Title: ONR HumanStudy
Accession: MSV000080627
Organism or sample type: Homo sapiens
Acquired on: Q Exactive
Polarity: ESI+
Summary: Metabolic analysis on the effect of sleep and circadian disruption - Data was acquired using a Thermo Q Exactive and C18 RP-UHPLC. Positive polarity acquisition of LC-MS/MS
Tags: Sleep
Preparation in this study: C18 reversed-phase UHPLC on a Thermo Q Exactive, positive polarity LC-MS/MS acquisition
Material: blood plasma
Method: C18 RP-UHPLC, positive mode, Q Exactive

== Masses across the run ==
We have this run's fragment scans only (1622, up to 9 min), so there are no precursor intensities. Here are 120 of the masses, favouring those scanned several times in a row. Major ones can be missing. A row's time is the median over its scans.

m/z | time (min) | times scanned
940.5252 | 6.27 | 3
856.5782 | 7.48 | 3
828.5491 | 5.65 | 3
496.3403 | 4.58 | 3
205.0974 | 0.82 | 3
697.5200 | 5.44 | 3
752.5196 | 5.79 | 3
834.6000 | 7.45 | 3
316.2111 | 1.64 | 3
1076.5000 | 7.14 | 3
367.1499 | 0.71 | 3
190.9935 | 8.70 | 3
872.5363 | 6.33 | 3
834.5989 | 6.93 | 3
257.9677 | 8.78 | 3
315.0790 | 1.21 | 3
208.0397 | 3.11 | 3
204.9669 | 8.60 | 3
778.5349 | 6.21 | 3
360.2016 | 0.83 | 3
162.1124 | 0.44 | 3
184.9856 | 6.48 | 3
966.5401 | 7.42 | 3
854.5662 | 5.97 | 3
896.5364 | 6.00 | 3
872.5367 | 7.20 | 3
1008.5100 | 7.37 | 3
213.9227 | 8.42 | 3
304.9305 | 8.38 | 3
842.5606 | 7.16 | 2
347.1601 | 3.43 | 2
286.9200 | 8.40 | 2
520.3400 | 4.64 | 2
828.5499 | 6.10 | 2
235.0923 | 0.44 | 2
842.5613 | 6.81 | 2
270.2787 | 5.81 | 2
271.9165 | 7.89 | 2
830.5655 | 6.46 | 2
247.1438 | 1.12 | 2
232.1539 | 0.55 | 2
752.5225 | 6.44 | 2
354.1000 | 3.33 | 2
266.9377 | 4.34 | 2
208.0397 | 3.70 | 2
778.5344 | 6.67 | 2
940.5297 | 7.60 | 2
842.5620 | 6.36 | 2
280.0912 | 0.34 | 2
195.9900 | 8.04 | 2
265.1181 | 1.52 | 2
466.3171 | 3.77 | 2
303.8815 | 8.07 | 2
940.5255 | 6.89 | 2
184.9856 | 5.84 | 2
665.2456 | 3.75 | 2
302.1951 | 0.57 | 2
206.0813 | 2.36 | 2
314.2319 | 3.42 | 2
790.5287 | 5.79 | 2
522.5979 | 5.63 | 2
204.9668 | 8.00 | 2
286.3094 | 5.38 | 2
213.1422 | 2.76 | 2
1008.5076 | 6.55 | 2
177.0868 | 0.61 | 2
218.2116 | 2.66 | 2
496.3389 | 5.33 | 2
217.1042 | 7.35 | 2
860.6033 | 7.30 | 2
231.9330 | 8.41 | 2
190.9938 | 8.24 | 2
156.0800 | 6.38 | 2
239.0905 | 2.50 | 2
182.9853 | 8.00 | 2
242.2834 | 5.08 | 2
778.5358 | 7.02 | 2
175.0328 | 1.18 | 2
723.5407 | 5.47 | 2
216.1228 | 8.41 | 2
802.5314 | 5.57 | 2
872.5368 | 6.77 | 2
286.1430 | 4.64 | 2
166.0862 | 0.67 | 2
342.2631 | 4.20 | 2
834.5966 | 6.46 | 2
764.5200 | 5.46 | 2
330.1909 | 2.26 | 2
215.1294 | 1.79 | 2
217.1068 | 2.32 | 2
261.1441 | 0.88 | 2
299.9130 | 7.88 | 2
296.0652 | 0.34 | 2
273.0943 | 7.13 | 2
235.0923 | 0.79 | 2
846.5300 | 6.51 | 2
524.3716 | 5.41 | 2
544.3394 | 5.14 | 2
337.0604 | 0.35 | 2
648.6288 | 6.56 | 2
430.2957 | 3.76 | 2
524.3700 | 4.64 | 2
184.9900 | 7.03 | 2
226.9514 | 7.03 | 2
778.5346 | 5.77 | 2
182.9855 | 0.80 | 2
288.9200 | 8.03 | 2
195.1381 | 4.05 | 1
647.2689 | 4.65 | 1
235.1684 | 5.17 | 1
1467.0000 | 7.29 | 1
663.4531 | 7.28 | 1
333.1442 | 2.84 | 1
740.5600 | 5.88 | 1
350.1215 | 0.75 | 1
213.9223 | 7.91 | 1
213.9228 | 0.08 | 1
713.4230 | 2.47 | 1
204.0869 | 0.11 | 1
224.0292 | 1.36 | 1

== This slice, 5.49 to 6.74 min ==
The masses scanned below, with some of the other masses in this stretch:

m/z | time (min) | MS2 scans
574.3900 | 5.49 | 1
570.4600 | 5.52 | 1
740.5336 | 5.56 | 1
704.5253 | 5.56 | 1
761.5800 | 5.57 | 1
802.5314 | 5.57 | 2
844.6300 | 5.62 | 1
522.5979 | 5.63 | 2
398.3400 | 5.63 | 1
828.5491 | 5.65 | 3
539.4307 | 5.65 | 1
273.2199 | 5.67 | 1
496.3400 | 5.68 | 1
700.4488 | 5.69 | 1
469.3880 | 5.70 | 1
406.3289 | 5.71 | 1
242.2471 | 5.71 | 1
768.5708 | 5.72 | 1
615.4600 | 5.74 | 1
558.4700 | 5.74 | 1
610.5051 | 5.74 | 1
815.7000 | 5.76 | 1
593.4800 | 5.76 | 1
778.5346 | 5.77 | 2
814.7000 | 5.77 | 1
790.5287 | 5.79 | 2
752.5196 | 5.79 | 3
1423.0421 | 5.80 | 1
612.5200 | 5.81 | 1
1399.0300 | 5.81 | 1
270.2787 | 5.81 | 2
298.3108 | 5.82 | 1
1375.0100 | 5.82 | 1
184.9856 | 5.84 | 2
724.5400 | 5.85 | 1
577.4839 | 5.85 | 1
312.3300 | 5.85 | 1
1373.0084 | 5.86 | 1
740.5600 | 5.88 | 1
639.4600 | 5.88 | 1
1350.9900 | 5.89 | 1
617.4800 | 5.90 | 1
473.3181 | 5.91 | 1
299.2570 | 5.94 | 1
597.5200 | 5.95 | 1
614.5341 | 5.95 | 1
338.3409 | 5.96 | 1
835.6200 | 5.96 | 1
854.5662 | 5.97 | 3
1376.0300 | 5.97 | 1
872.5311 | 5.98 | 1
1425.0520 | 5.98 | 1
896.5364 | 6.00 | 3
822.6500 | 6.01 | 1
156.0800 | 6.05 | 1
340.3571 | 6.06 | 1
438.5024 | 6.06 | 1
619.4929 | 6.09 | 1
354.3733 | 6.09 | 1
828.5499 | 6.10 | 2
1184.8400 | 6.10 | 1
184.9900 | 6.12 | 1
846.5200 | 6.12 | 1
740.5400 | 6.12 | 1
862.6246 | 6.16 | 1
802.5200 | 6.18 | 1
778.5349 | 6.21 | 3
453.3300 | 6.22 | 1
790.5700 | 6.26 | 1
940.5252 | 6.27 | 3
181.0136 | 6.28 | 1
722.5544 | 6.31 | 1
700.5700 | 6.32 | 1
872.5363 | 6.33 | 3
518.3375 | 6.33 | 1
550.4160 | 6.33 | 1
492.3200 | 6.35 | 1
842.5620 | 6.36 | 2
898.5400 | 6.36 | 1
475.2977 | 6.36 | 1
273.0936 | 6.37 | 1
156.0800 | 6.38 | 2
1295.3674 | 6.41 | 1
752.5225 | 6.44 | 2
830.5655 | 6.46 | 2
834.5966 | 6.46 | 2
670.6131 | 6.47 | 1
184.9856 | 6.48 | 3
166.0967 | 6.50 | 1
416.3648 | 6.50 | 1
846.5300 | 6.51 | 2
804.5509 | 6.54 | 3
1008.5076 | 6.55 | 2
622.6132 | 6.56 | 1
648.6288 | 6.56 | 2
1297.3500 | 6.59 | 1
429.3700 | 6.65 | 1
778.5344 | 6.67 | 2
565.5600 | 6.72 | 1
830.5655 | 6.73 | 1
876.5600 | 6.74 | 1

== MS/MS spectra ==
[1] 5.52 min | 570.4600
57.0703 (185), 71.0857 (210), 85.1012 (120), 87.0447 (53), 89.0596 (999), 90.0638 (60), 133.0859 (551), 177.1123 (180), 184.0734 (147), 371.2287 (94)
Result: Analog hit: Polidocanol | CCCCCCCCCCCCOCCOCCOCCOCCOCCOCCOCCOCCOCCO | [M+NH4]+ | delta -30.0106 | -CH2O. (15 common, 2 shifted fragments) Likely C29H60O9, observed as [M+NH4]+. The formula is firmer than the structure.
Fragment ions:
57.0703 C4H9+
71.0857 C5H11+
85.1012 C6H13+
87.0447 C4H7O2+
89.0596 C4H9O2+
133.0859 C6H13O3+
177.1123 C8H17O4+

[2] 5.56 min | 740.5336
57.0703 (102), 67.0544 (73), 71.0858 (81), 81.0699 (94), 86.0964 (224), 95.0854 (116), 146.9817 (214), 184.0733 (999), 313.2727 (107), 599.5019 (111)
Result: Small ions: 95.0854 C7H11+, 86.0964 C5H12N+, 81.0699 C6H9+, 71.0858 C5H11+, 67.0544 C5H7+, 57.0703 C4H9+.

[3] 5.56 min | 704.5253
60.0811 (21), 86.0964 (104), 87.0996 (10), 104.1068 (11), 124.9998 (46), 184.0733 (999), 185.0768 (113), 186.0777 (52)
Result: Lipid: PC 30:1 (C38H74NO8P, [M+H]+).
Fragment ions:
86.0964 C5H12N+
124.9998 C2H6O4P+
184.0733 C5H15NO4P+

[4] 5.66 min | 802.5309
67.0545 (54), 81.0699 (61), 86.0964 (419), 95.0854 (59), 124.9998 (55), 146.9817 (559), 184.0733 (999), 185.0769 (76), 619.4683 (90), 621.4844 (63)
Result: The ion is C44H78NNaO8P+. Likely class: Glycerophospholipids.
Fragment ions:
67.0545 C5H7+
81.0699 C6H9+
86.0964 C5H12N+
95.0854 C7H11+
146.9817 C2H5NaO4P+

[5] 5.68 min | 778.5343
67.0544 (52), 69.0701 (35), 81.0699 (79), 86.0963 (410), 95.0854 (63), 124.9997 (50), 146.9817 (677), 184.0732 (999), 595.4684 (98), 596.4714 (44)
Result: The ion is C42H78NNaO8P+. Likely class: Glycerophospholipids.
Fragment ions:
67.0544 C5H7+
81.0699 C6H9+
86.0963 C5H12N+
95.0854 C7H11+
146.9817 C2H5NaO4P+

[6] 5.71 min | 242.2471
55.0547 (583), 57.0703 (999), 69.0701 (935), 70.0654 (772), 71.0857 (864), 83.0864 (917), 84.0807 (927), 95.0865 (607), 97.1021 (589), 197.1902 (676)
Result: C15H31NO, [M+H]+: CCCCCCCCCCCCCC(=O)CN or an isomer (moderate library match). Chain, branch and double-bond positions are not determined.
Fragment ions:
55.0547 C4H7+
57.0703 C4H9+
69.0701 C5H9+
70.0654 C4H8N+
71.0857 C5H11+
83.0864 C6H11+
95.0865 C7H11+
97.1021 C7H13+

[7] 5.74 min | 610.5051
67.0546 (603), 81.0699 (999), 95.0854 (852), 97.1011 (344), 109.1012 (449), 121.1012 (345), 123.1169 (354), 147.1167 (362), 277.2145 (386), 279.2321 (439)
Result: The ion is C36H68NO6+.
Fragment ions:
67.0546 C5H7+
81.0699 C6H9+
95.0854 C7H11+
97.1011 C7H13+
109.1012 C8H13+
121.1012 C9H13+
123.1169 C9H15+
147.1167 C11H15+
277.2145 C18H29O2+
279.2321 C18H31O2+

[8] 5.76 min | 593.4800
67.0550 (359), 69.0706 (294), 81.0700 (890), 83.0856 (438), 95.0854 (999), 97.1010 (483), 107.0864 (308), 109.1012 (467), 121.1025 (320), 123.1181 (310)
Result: The ion is C36H65O6+.
Fragment ions:
67.0550 C5H7+
69.0706 C5H9+
81.0700 C6H9+
83.0856 C6H11+
95.0854 C7H11+
97.1010 C7H13+
107.0864 C8H11+
109.1012 C8H13+

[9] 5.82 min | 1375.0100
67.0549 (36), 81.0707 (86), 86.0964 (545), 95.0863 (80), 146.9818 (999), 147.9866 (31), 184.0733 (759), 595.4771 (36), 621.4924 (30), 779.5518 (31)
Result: Small ions: 95.0863 C7H11+, 86.0964 C5H12N+, 81.0707 C6H9+.

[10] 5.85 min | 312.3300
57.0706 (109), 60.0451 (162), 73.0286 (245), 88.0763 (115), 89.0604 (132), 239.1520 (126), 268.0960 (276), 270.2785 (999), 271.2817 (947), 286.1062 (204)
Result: Small ions: 89.0604 C4H9O2+, 88.0763 C4H10NO+, 73.0286 C3H5O2+, 60.0451 C2H6NO+, 57.0706 C4H9+.

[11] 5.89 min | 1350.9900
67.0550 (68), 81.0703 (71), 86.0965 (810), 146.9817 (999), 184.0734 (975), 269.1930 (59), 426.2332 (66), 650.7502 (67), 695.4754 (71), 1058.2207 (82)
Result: Small ions: 86.0965 C5H12N+, 81.0703 C6H9+, 67.0550 C5H7+.

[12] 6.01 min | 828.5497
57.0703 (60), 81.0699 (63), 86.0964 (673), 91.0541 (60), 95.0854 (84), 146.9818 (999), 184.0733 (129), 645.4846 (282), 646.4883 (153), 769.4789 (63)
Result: Likely formula C46H80NO8P ([M+Na]+, ion C46H80NNaO8P+). Likely class: Glycerophospholipids.
Fragment ions:
57.0703 C4H9+
81.0699 C6H9+
86.0964 C5H12N+
91.0541 C7H7+
95.0854 C7H11+
146.9818 C2H5NaO4P+
769.4789 C43H71NaO8P+

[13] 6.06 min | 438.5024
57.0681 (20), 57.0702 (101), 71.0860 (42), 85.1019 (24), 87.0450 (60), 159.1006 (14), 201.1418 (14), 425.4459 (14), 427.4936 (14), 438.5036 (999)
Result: Tentative composition C30H64N+. This scan alone may not settle the call.

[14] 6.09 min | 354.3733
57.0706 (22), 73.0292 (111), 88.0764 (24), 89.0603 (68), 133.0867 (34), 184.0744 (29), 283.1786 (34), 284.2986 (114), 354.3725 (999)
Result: Tentative composition C23H48NO+. This scan alone may not settle the call.

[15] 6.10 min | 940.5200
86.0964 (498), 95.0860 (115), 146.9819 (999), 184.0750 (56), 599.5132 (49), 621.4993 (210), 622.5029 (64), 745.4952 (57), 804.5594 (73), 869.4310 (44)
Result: Small ions: 95.0860 C7H11+, 86.0964 C5H12N+.

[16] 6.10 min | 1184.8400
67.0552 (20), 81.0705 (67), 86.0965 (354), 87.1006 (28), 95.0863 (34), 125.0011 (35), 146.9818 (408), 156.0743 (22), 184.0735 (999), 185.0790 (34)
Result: Small ions: 86.0965 C5H12N+, 81.0705 C6H9+.

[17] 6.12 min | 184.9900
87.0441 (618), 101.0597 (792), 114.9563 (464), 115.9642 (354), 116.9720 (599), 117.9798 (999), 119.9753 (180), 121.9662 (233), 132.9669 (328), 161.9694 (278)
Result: Reads as inorganic or metal-containing ion.

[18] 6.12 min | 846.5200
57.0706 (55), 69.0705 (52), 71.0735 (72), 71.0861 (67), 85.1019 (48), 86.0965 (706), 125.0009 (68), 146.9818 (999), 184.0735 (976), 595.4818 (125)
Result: Small ions: 86.0965 C5H12N+, 71.0861 C5H11+, 69.0705 C5H9+, 57.0706 C4H9+.

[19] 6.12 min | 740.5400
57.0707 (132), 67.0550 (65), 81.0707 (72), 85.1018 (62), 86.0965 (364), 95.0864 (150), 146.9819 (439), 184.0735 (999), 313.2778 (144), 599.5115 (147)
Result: Small ions: 95.0864 C7H11+, 86.0965 C5H12N+, 85.1018 C6H13+, 81.0707 C6H9+, 67.0550 C5H7+, 57.0707 C4H9+.

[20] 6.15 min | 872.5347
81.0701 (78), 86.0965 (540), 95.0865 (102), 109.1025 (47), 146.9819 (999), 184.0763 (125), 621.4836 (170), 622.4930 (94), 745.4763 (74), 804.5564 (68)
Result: Small ions: 86.0965 C5H12N+, 81.0701 C6H9+.

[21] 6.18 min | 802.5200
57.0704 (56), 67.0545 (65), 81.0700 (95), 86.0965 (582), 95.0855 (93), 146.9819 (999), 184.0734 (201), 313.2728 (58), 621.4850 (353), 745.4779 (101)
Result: Small ions: 95.0855 C7H11+, 86.0965 C5H12N+, 81.0700 C6H9+, 67.0545 C5H7+, 57.0704 C4H9+.

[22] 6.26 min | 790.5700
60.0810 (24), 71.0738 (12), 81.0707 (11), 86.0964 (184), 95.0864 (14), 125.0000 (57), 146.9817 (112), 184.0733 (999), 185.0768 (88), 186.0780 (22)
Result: Tentative composition C44H82NNaO7P+. Likely class: Glycerophospholipids.
Fragment ions:
86.0964 C5H12N+
146.9817 C2H5NaO4P+

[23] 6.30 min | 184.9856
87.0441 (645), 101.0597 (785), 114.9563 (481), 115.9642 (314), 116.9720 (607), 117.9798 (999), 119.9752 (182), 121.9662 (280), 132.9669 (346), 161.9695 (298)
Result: Reads as inorganic or metal-containing ion.

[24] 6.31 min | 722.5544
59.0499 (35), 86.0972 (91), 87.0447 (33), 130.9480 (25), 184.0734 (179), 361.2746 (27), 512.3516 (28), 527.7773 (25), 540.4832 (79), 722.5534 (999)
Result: Small ions: 87.0447 C4H7O2+, 86.0972 C5H12N+, 59.0499 C3H7O+.

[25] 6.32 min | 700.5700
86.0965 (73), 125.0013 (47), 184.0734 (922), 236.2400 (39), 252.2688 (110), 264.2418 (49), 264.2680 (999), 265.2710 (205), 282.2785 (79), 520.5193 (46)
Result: The fragments point to hexosylceramide: HexCer 18:1;O2/16:0, C40H77NO8, [M+H]+.
Fragment ions:
252.2688 C17H34N+
264.2680 C18H34N+
282.2785 C18H36NO+

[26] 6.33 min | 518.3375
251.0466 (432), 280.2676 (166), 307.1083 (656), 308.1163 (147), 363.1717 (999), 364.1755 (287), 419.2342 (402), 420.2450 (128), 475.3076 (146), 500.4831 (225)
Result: Tentative composition C30H49NO4P+.
Fragment ions:
251.0466 C12H12O4P+
307.1083 C16H20O4P+
308.1163 C16H21O4P+•
363.1717 C20H28O4P+
419.2342 C24H36O4P+
Ranked candidates for C30H45O4P [M+NH4]+:
18% C=COP(=O)(Oc1ccc(C(C)(C)C)cc1C(C)(C)C)Oc1ccc(C(C)(C)C)cc1C(C)(C)C (in silico)
82% something else

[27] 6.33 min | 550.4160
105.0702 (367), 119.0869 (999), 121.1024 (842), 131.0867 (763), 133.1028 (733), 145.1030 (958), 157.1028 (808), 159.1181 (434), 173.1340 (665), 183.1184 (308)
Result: Small ions: 105.0702 C8H9+.

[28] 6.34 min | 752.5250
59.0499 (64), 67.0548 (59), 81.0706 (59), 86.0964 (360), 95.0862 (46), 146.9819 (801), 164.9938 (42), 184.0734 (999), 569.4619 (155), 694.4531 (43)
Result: Tentative composition C40H76NNaO8P+. Likely class: Glycerophospholipids.
Fragment ions:
59.0499 C3H7O+
67.0548 C5H7+
81.0706 C6H9+
86.0964 C5H12N+
95.0862 C7H11+
146.9819 C2H5NaO4P+

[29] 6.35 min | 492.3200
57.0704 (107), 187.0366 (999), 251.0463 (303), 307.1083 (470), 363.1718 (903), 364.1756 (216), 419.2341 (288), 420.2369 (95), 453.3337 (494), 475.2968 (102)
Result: Tentative composition C28H47NO4P+.
Fragment ions:
57.0704 C4H9+
251.0463 C12H12O4P+
307.1083 C16H20O4P+
363.1718 C20H28O4P+
419.2341 C24H36O4P+
475.2968 C28H44O4P+
Ranked candidates for C28H43O4P [M+NH4]+:
38% bis(2,4-ditert-butylphenyl) hydrogen phosphate, CC(C)(C)c1ccc(OP(=O)(O)Oc2ccc(C(C)(C)C)cc2C(C)(C)C)c(C(C)(C)C)c1
62% something else

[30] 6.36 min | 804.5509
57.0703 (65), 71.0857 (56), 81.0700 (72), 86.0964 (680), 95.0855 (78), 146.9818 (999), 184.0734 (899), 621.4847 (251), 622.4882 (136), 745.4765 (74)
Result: Likely formula C44H80NO8P ([M+Na]+, ion C44H80NNaO8P+). Likely class: Glycerophospholipids.
Fragment ions:
57.0703 C4H9+
71.0857 C5H11+
81.0700 C6H9+
86.0964 C5H12N+
95.0855 C7H11+
146.9818 C2H5NaO4P+
745.4765 C41H71NaO8P+

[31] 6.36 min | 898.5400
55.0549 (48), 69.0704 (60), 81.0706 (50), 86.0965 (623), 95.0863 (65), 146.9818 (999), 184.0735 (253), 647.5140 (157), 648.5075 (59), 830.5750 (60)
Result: Small ions: 95.0863 C7H11+, 86.0965 C5H12N+, 81.0706 C6H9+, 69.0704 C5H9+.

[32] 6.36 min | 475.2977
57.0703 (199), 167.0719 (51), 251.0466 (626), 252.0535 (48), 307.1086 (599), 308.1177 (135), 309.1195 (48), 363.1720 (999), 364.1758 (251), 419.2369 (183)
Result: Likely formula C28H43O4P ([M+H]+, ion C28H44O4P+). Likely class: Organic phosphoric acids and derivatives.
Fragment ions:
57.0703 C4H9+
251.0466 C12H12O4P+
307.1086 C16H20O4P+
308.1177 C16H21O4P+•
363.1720 C20H28O4P+
419.2369 C24H36O4P+

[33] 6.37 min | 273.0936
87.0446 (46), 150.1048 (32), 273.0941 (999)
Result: Tentative composition C10H18NaO7+. This ion alone may not settle the call.
Fragment ions:
87.0446 C4H7O2+
273.0941 C10H18NaO7+ (precursor)

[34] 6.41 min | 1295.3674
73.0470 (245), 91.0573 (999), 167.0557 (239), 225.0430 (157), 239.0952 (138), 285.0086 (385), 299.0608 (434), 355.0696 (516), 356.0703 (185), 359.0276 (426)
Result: Reads as siloxane background ion.

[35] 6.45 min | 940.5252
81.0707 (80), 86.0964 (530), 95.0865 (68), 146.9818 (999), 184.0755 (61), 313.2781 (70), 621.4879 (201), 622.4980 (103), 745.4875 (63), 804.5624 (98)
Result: Small ions: 95.0865 C7H11+, 86.0964 C5H12N+, 81.0707 C6H9+.

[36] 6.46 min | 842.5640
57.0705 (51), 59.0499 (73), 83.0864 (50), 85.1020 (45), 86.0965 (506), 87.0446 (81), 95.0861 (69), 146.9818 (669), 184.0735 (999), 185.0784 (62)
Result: Tentative composition C47H82NNaO8P+. Likely class: Glycerophospholipids.
Fragment ions:
57.0705 C4H9+
59.0499 C3H7O+
83.0864 C6H11+
85.1020 C6H13+
86.0965 C5H12N+
87.0446 C4H7O2+
95.0861 C7H11+
146.9818 C2H5NaO4P+

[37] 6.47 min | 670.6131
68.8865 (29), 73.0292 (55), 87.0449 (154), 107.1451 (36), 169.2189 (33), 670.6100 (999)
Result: Probably Cer 42:2;O2, C42H81NO3, as [M+Na]+. This ion alone may not settle the call.
Fragment ions:
73.0292 C3H5O2+
87.0449 C4H7O2+
670.6100 C42H81NNaO3+ (precursor)

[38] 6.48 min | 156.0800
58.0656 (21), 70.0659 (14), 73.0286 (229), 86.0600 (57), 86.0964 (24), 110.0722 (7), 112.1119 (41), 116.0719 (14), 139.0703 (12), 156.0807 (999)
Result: Not annotated.

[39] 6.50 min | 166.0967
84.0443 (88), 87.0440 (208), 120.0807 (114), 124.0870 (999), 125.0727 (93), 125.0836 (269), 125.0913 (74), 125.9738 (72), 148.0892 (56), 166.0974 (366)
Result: Likely formula C8H11N3O ([M+H]+, ion C8H12N3O+).
Fragment ions:
84.0443 C4H6NO+
124.0870 C6H10N3+
166.0974 C8H12N3O+ (precursor)
Ranked candidates for C8H11N3O [M+H]+:
9% N-(2,5-dimethylpyrimidin-4-yl)acetamide, CC(=O)Nc1nc(C)ncc1C (in silico)
4% CC(=O)Nc1cnc(C)nc1C (in silico)
4% CC(=O)Nc1nc(C)cnc1C (in silico)
83% something else

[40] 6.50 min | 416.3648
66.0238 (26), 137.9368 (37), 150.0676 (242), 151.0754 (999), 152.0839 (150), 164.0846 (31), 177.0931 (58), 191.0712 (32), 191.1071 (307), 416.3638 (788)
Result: Formula candidates: C24H51NO2P+, score 0.33.

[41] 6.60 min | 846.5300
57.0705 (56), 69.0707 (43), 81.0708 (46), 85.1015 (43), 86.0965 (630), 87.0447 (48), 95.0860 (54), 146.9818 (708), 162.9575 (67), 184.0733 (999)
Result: Tentative composition C45H78NNaO10P+. This ion alone may not settle the call.
Fragment ions:
57.0705 C4H9+
69.0707 C5H9+
81.0708 C6H9+
85.1015 C6H13+
86.0965 C5H12N+
87.0447 C4H7O2+
95.0860 C7H11+
146.9818 C2H5NaO4P+

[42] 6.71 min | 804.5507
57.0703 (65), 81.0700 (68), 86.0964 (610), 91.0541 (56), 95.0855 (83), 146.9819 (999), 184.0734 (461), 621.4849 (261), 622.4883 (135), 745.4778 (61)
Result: Likely formula C44H80NO8P ([M+Na]+, ion C44H80NNaO8P+). Likely class: Glycerophospholipids.
Fragment ions:
57.0703 C4H9+
81.0700 C6H9+
86.0964 C5H12N+
91.0541 C7H7+
95.0855 C7H11+
146.9819 C2H5NaO4P+
745.4778 C41H71NaO8P+

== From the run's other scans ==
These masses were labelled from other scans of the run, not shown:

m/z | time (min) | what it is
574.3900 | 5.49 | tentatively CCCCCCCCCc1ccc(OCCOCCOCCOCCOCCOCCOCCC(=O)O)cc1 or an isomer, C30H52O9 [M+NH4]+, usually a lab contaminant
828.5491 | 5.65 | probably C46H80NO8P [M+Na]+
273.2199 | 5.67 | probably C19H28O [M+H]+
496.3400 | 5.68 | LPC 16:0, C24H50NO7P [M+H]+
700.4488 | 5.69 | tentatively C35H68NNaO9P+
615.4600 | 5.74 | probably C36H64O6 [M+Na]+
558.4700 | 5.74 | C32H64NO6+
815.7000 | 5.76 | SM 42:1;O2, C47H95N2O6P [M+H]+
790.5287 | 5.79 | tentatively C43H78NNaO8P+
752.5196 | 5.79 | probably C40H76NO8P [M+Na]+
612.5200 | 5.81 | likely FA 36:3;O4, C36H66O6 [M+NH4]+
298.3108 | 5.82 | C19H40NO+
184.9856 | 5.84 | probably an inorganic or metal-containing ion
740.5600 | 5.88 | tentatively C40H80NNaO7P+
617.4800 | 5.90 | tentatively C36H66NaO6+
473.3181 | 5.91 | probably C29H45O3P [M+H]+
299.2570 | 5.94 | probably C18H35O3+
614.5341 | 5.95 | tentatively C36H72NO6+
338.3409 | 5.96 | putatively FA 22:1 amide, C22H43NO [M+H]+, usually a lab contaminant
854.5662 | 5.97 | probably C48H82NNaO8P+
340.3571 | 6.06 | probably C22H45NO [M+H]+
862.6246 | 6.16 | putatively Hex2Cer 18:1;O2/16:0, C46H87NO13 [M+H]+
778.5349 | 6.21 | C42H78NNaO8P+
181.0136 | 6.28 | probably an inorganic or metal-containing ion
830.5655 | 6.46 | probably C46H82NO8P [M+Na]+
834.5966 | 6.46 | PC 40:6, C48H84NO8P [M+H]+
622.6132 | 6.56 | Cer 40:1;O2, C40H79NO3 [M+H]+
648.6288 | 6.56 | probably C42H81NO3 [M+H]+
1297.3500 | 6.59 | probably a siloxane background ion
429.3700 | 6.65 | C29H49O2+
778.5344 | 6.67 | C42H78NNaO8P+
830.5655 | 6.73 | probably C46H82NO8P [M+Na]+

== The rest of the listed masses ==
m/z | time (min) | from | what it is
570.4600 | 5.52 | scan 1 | probably C29H60O9 [M+NH4]+
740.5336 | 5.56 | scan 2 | unassigned
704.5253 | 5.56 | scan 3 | PC 30:1, C38H74NO8P [M+H]+
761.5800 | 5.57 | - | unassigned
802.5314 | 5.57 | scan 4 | C44H78NNaO8P+
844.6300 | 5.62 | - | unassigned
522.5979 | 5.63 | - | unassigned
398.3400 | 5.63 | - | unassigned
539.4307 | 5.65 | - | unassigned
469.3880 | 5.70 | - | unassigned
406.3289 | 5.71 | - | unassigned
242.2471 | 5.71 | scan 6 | tentatively CCCCCCCCCCCCCC(=O)CN or an isomer, C15H31NO [M+H]+
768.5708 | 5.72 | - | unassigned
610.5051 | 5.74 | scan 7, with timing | probably [M+NH4]+ of the molecule that gives 615.4600 (C36H64O6)
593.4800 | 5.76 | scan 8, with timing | probably [M+H]+ of the molecule that gives 615.4600 (C36H64O6)
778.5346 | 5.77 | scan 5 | C42H78NNaO8P+
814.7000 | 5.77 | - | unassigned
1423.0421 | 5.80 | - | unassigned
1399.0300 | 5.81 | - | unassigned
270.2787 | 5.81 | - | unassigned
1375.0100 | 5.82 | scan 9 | unassigned
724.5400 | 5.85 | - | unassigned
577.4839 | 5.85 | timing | probably [M+H-H2O]+ of the molecule that gives 612.5200 (likely FA 36:3;O4)
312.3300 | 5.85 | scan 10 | unassigned
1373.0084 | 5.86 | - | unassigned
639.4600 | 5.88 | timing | probably [M+2Na-H]+ of the molecule that gives 612.5200 (likely FA 36:3;O4)
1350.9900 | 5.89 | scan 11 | unassigned
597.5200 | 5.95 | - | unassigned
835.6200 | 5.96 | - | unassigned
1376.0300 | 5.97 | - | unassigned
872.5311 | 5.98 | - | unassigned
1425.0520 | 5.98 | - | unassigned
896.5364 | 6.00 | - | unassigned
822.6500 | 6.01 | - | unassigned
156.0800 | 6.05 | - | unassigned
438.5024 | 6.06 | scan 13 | tentatively C30H64N+
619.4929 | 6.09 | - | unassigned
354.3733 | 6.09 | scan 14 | tentatively C23H48NO+
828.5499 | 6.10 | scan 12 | probably C46H80NO8P [M+Na]+
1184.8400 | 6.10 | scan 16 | unassigned
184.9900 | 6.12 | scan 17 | probably an inorganic or metal-containing ion
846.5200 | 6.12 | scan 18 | unassigned
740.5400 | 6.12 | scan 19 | unassigned
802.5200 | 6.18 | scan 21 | unassigned
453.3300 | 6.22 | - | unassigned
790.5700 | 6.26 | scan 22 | tentatively C44H82NNaO7P+
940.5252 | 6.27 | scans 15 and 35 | unassigned
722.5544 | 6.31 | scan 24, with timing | probably [M+Na]+ of the molecule that gives 700.5700 (HexCer 18:1;O2/16:0)
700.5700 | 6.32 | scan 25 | HexCer 18:1;O2/16:0, C40H77NO8 [M+H]+
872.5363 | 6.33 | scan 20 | unassigned
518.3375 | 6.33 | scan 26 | tentatively C30H49NO4P+
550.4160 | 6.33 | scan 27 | unassigned
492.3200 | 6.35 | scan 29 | tentatively C28H47NO4P+
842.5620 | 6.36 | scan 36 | tentatively C47H82NNaO8P+
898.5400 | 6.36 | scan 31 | unassigned
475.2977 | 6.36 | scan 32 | probably C28H43O4P [M+H]+
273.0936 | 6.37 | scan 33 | tentatively C10H18NaO7+
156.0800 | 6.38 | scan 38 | unassigned
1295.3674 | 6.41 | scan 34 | probably a siloxane background ion
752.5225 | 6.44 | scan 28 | tentatively C40H76NNaO8P+
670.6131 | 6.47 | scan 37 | likely Cer 42:2;O2, C42H81NO3 [M+Na]+
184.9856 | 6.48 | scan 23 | probably an inorganic or metal-containing ion
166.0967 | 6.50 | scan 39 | probably C8H11N3O [M+H]+
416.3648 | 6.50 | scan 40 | unassigned
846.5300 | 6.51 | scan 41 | tentatively C45H78NNaO10P+
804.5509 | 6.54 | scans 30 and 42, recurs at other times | probably C44H80NO8P [M+Na]+ (perhaps background, or a peak's tail)
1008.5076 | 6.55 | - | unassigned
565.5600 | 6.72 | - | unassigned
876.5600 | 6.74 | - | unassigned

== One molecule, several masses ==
- At 5.74 min, 3 masses probably come from one molecule, C36H64O6: 615.4600 [M+Na]+, 593.4800 [M+H]+ and 610.5051 [M+NH4]+.
- At 5.81 min, 3 masses probably come from one molecule, likely FA 36:3;O4 (C36H66O6): 612.5200 [M+NH4]+, 577.4839 [M+H-H2O]+ and 639.4600 [M+2Na-H]+.
- At 6.32 min, 2 masses probably come from one molecule, HexCer 18:1;O2/16:0 (C40H77NO8): 700.5700 [M+H]+ and 722.5544 [M+Na]+.